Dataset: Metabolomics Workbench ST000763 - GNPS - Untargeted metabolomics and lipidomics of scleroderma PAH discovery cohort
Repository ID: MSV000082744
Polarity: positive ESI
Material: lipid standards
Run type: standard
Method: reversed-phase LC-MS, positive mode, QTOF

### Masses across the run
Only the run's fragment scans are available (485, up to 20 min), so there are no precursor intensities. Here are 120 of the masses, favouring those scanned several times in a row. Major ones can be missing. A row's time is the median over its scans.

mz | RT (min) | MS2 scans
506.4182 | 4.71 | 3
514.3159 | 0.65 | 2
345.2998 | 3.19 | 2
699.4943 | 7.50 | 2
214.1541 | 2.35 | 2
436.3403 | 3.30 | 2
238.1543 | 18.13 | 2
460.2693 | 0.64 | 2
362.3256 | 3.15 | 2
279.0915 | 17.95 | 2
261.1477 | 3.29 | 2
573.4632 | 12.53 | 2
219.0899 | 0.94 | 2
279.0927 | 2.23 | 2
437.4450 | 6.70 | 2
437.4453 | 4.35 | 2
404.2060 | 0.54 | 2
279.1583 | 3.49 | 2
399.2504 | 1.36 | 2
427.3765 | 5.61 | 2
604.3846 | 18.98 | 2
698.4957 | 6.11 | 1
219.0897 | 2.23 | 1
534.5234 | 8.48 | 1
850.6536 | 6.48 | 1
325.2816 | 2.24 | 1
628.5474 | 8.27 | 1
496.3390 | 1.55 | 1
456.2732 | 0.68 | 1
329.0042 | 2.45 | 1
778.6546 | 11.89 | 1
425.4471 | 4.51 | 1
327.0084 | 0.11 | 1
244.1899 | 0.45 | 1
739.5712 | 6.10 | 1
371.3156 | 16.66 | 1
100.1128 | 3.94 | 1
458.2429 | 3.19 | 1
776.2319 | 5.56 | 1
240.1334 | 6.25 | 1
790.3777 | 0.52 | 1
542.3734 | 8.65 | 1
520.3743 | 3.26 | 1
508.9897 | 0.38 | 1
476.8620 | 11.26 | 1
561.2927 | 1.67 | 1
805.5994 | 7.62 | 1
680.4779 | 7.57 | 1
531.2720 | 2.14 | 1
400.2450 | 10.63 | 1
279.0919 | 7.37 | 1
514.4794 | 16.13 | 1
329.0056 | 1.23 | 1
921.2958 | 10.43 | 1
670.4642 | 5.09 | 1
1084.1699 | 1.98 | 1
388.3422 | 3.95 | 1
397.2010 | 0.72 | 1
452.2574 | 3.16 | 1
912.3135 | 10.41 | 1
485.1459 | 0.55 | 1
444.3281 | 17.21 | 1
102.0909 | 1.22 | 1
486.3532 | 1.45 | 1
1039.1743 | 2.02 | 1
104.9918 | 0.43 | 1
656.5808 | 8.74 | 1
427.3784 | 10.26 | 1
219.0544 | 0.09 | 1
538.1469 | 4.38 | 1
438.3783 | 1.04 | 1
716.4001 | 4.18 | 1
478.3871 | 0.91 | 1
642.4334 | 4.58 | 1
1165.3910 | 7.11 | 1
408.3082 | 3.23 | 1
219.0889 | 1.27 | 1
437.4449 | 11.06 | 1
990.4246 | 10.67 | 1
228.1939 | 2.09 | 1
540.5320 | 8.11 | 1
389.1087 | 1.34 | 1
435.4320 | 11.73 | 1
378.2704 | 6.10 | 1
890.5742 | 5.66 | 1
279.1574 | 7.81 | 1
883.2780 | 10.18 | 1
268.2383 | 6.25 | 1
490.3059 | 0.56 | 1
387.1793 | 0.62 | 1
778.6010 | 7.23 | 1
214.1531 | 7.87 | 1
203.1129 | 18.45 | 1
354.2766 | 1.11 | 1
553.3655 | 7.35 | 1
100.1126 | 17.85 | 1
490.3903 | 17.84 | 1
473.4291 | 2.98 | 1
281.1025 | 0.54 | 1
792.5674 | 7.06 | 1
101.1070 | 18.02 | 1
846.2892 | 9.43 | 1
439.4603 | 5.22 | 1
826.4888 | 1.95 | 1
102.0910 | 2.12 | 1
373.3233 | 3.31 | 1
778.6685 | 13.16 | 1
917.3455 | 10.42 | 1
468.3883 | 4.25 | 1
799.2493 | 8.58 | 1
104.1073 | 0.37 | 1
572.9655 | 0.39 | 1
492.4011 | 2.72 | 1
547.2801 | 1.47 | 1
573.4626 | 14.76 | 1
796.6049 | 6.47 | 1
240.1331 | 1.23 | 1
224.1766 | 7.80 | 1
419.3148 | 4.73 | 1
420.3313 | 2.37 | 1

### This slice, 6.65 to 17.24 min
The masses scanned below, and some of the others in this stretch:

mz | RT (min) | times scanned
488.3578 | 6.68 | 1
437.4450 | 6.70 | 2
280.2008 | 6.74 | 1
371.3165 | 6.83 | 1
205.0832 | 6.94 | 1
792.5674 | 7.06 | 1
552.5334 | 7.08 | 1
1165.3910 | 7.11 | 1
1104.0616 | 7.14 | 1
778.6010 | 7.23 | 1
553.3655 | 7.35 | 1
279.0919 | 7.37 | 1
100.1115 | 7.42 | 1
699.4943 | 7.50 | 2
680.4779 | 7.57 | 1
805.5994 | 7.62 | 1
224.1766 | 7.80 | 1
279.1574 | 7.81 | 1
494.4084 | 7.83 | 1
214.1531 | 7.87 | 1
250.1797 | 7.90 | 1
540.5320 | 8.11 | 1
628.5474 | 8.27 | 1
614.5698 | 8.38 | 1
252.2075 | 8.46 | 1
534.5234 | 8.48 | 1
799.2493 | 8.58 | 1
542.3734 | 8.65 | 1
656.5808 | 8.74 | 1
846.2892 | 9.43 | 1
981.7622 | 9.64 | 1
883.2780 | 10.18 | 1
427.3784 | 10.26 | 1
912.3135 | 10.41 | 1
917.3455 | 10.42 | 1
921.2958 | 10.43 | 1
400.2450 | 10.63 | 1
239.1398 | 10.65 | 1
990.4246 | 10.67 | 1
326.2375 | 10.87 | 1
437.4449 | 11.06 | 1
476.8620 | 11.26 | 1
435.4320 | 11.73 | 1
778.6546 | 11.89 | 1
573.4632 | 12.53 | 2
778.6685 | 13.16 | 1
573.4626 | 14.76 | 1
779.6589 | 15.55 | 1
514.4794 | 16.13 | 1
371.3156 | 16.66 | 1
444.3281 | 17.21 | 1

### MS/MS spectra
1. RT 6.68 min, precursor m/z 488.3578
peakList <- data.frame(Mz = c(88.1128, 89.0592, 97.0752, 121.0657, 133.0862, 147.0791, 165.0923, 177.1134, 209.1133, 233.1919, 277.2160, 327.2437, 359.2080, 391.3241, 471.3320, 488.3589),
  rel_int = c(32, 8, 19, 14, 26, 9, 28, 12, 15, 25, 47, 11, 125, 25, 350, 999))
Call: Tentatively CC(C)(C)CC(C)(C)c1ccc(OCCOCCOCCOCCOCCOCCO)cc1 or a related isomer (C26H46O7, [M+NH4]+). (p = 0.53). Class: Benzene and substituted derivatives.
Chance of each structure for C26H46O7 [M+NH4]+: CC(C)(C)CC(C)(C)c1ccc(OCCOCCOCCOCCOCCOCCO)cc1 0.45; other 0.55
Peak formulas, by exact mass: 359.2080 C18H31O7+; 471.3320 C26H47O7+; 488.3589 C26H50NO7+ precursor

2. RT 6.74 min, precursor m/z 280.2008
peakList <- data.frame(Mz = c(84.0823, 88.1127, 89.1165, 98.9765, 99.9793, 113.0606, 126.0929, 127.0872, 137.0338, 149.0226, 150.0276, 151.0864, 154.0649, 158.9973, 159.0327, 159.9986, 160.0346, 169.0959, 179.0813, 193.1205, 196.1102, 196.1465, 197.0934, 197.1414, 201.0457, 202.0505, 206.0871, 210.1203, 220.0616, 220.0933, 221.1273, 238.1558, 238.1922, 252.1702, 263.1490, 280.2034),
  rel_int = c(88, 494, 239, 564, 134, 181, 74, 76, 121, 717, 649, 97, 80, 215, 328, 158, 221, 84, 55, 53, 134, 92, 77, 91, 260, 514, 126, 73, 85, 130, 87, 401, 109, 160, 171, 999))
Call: Precursor loses C2H4 to 252.1702, C3H9N to 221.1273. Low-mass fragments fit 127.0872 C6H11N2O+, 113.0606 C6H9O2+, 88.1127 C5H14N+.

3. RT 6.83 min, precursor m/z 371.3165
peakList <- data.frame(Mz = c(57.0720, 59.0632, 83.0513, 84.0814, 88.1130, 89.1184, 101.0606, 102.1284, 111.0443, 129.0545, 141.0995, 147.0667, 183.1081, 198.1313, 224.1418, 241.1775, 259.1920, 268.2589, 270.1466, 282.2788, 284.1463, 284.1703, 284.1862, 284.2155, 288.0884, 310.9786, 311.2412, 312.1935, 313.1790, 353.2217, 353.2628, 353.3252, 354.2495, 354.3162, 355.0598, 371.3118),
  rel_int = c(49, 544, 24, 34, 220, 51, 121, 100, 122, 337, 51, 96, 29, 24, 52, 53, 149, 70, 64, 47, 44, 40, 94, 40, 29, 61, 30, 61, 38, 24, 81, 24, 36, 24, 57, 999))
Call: Low-mass fragments fit 111.0443 C6H7O2+, 102.1284 C6H16N+, 101.0606 C5H9O2+, 88.1130 C5H14N+, 84.0814 C5H10N+.

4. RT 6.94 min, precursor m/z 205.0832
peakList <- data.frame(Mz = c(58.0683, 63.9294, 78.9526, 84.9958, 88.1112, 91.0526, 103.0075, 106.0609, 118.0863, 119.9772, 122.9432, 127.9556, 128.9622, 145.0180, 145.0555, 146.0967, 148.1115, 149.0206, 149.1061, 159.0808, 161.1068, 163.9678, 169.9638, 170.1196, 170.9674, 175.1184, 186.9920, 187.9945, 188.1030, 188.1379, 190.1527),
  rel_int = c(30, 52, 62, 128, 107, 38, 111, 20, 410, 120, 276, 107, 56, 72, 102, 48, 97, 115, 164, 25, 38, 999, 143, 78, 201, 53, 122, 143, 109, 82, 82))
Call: Precursor loses C4H8 to 149.0206. Low-mass fragments fit 118.0863 C5H12NO2+, 88.1112 C5H14N+.

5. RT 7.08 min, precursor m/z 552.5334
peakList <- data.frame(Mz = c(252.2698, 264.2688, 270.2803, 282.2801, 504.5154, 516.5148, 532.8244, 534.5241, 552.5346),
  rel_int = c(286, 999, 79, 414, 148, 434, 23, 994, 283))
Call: Cer 18:1;O2/17:0, C35H69NO3, [M+H]+; ceramide by its class-specific fragments.
Peak formulas, by exact mass: 252.2698 C17H34N+; 264.2688 C18H34N+; 270.2803 C17H36NO+; 282.2801 C18H36NO+; 504.5154 C34H66NO+; 516.5148 C35H66NO+; 534.5241 C35H68NO2+; 552.5346 C35H70NO3+ precursor

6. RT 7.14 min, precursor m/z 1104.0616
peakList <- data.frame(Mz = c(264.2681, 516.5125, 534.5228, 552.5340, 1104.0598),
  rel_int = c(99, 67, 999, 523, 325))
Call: Comes out with scan 5, and together they fit one molecule, C35H69NO3, as [M+H]+ there and [2M+H]+ here. The ion is then C70H139N2O6+.

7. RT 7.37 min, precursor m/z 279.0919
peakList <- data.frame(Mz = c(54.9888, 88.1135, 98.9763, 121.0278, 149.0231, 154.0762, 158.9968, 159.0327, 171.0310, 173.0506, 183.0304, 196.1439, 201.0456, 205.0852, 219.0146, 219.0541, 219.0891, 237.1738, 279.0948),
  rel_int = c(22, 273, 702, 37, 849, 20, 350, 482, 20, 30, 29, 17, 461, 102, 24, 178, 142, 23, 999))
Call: Reads as metal adduct ion. (p = 0.56)

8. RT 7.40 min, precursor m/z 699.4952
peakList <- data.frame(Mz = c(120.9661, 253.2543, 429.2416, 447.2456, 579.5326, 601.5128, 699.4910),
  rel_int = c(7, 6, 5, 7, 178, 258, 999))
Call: Composition C37H73NaO8P+; not identified further. This scan alone may not settle the call.

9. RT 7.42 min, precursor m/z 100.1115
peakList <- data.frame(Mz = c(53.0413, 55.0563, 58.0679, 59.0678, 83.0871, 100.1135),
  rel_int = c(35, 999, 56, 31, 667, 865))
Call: Composition C6H14N+; not identified further. This scan alone may not settle the call.

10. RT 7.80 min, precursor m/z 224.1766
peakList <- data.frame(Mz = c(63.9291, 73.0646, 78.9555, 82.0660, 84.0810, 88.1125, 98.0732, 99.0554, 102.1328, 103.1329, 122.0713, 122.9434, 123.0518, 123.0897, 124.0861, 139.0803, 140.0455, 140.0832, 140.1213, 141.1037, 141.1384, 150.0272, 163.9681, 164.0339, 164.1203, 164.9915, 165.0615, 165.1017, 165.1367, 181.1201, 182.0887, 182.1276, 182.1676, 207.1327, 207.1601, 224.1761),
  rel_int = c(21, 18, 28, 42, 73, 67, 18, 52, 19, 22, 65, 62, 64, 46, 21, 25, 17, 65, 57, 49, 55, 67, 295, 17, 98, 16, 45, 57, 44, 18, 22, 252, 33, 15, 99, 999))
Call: Low-mass fragments fit 141.1384 C8H17N2+, 124.0861 C6H10N3+, 99.0554 C4H7N2O+, 88.1125 C5H14N+, 84.0810 C5H10N+, 82.0660 C5H8N+.

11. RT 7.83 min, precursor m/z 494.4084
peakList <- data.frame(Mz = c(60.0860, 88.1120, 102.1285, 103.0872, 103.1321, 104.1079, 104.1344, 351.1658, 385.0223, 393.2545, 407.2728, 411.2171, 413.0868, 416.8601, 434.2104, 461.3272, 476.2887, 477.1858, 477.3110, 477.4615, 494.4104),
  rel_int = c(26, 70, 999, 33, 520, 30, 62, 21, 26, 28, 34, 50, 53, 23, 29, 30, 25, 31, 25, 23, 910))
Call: Low-mass fragments fit 102.1285 C6H16N+, 88.1120 C5H14N+.

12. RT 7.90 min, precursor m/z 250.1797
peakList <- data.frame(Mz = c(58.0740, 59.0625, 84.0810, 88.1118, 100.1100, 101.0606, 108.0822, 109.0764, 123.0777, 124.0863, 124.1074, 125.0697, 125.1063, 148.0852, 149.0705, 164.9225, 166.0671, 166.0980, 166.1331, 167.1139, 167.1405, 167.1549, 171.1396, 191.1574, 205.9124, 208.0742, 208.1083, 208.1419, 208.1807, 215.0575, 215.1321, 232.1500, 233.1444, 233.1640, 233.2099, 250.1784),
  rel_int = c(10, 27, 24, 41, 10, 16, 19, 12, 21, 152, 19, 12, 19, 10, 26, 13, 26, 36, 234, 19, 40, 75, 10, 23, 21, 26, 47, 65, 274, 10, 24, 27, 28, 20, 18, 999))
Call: Low-mass fragments fit 101.0606 C5H9O2+, 88.1118 C5H14N+, 84.0810 C5H10N+.

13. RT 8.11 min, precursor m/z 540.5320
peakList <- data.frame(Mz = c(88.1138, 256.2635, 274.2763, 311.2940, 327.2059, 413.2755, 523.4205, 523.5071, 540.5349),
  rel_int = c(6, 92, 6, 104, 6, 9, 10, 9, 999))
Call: Ion formula probably C34H70NO3+. (p = 0.71).
Peak formulas, by exact mass: 256.2635 C16H34NO+; 311.2940 C20H39O2+; 523.5071 C34H67O3+; 540.5349 C34H70NO3+ precursor

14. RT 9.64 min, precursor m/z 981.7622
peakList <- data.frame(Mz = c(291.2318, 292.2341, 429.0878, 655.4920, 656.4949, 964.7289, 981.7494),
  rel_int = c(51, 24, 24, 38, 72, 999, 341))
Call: Ion formula probably C63H101N2O6+. This ion alone may not settle the call.

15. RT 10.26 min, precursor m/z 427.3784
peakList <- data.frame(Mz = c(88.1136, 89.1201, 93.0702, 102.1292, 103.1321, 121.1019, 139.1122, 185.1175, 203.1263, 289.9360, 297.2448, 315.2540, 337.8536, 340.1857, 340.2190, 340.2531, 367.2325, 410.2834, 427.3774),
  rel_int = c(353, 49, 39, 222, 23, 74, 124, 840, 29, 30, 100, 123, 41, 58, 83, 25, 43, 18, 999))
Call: Likely formula C26H50O4 ([M+H]+, ion C26H51O4+). (p = 0.96). Class: Fatty Acyls.
Peak formulas, by exact mass: 93.0702 C7H9+; 121.1019 C9H13+; 139.1122 C9H15O+; 185.1175 C10H17O3+; 315.2540 C18H35O4+; 427.3774 C26H51O4+ precursor

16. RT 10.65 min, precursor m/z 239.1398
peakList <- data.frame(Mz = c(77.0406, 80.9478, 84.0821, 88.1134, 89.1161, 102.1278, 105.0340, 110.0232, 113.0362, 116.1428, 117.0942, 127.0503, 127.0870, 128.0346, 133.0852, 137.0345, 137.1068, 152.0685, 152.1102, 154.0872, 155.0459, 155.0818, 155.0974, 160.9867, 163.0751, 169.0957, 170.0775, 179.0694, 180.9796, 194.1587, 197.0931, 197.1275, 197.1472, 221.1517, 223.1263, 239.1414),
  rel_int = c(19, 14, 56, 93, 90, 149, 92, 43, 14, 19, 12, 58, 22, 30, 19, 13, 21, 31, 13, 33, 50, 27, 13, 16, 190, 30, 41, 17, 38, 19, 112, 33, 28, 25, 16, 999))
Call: Precursor loses C3H6 to 197.0931. Low-mass fragments fit 154.0872 C8H12NO2+, 137.1068 C8H13N2+, 128.0346 C5H6NO3+, 127.0870 C6H11N2O+, 127.0503 C5H7N2O2+, 110.0232 C5H4NO2+, 102.1278 C6H16N+. Candidate ion formulas, none certain: C12H19N2O3+, score 0.15.

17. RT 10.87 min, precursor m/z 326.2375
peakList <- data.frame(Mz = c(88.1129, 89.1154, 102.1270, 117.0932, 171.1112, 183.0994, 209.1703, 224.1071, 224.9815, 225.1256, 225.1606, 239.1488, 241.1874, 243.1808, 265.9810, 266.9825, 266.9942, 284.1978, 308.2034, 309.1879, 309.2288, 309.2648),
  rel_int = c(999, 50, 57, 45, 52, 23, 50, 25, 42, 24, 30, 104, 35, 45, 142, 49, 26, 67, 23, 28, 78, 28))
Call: Low-mass fragments fit 102.1270 C6H16N+, 88.1129 C5H14N+.

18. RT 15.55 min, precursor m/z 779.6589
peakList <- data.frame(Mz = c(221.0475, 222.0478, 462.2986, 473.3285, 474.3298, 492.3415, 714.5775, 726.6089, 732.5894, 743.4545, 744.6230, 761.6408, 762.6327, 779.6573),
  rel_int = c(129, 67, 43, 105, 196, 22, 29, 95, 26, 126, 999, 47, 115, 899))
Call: Precursor loses NH3 to 762.6327, H2O + NH3 to 744.6230.

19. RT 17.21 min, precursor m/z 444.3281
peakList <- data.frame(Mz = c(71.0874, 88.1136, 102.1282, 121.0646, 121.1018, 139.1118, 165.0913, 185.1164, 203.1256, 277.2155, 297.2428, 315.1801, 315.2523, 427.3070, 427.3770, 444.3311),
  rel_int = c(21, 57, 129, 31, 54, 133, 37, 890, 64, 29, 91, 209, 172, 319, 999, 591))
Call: Low-mass fragments fit 121.1018 C9H13+, 102.1282 C6H16N+.

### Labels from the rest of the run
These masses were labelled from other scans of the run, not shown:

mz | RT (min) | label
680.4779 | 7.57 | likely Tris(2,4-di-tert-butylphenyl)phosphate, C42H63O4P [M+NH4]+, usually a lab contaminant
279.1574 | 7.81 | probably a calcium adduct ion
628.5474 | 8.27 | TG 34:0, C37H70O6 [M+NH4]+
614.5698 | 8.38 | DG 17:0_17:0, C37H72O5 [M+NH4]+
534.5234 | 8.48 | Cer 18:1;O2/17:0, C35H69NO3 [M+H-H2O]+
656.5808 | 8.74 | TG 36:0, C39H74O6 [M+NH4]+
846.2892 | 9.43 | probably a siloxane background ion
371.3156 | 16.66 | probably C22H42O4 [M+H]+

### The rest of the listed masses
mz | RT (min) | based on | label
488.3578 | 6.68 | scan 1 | tentatively CC(C)(C)CC(C)(C)c1ccc(OCCOCCOCCOCCOCCOCCO)cc1 or an isomer, C26H46O7 [M+NH4]+, usually a lab contaminant
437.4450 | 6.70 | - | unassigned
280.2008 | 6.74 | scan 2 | unassigned
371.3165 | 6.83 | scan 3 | unassigned
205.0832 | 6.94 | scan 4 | unassigned
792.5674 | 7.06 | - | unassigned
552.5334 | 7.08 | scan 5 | Cer 18:1;O2/17:0, C35H69NO3 [M+H]+
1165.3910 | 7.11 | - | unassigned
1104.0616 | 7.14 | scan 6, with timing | probably [2M+H]+ of the molecule that gives 552.5334 (Cer 18:1;O2/17:0)
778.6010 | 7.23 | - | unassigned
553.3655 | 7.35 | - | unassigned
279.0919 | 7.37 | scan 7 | probably a metal adduct ion
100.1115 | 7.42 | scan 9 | probably C6H14N+
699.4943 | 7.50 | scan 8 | probably C37H73NaO8P+
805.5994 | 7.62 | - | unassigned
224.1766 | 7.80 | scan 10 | unassigned
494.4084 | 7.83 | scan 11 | unassigned
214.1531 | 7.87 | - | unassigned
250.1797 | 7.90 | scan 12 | unassigned
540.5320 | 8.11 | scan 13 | tentatively C34H70NO3+
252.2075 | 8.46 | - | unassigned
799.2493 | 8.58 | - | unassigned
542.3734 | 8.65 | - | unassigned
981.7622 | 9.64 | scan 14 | tentatively C63H101N2O6+
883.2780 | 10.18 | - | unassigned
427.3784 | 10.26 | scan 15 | probably C26H50O4 [M+H]+
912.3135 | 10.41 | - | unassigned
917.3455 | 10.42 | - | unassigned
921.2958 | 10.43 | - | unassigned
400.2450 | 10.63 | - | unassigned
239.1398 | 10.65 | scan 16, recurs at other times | unassigned (perhaps background, or a peak's tail)
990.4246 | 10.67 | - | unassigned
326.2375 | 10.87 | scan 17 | unassigned
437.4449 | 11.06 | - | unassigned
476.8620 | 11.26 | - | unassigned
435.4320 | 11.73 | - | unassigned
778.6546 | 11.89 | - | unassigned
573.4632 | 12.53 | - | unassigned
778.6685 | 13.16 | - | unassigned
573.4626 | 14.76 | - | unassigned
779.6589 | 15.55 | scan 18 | unassigned
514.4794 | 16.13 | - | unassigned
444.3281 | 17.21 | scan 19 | unassigned

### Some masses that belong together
- At 7.08 min, 2 masses probably come from one molecule, Cer 18:1;O2/17:0 (C35H69NO3): 552.5334 [M+H]+ and 1104.0616 [2M+H]+.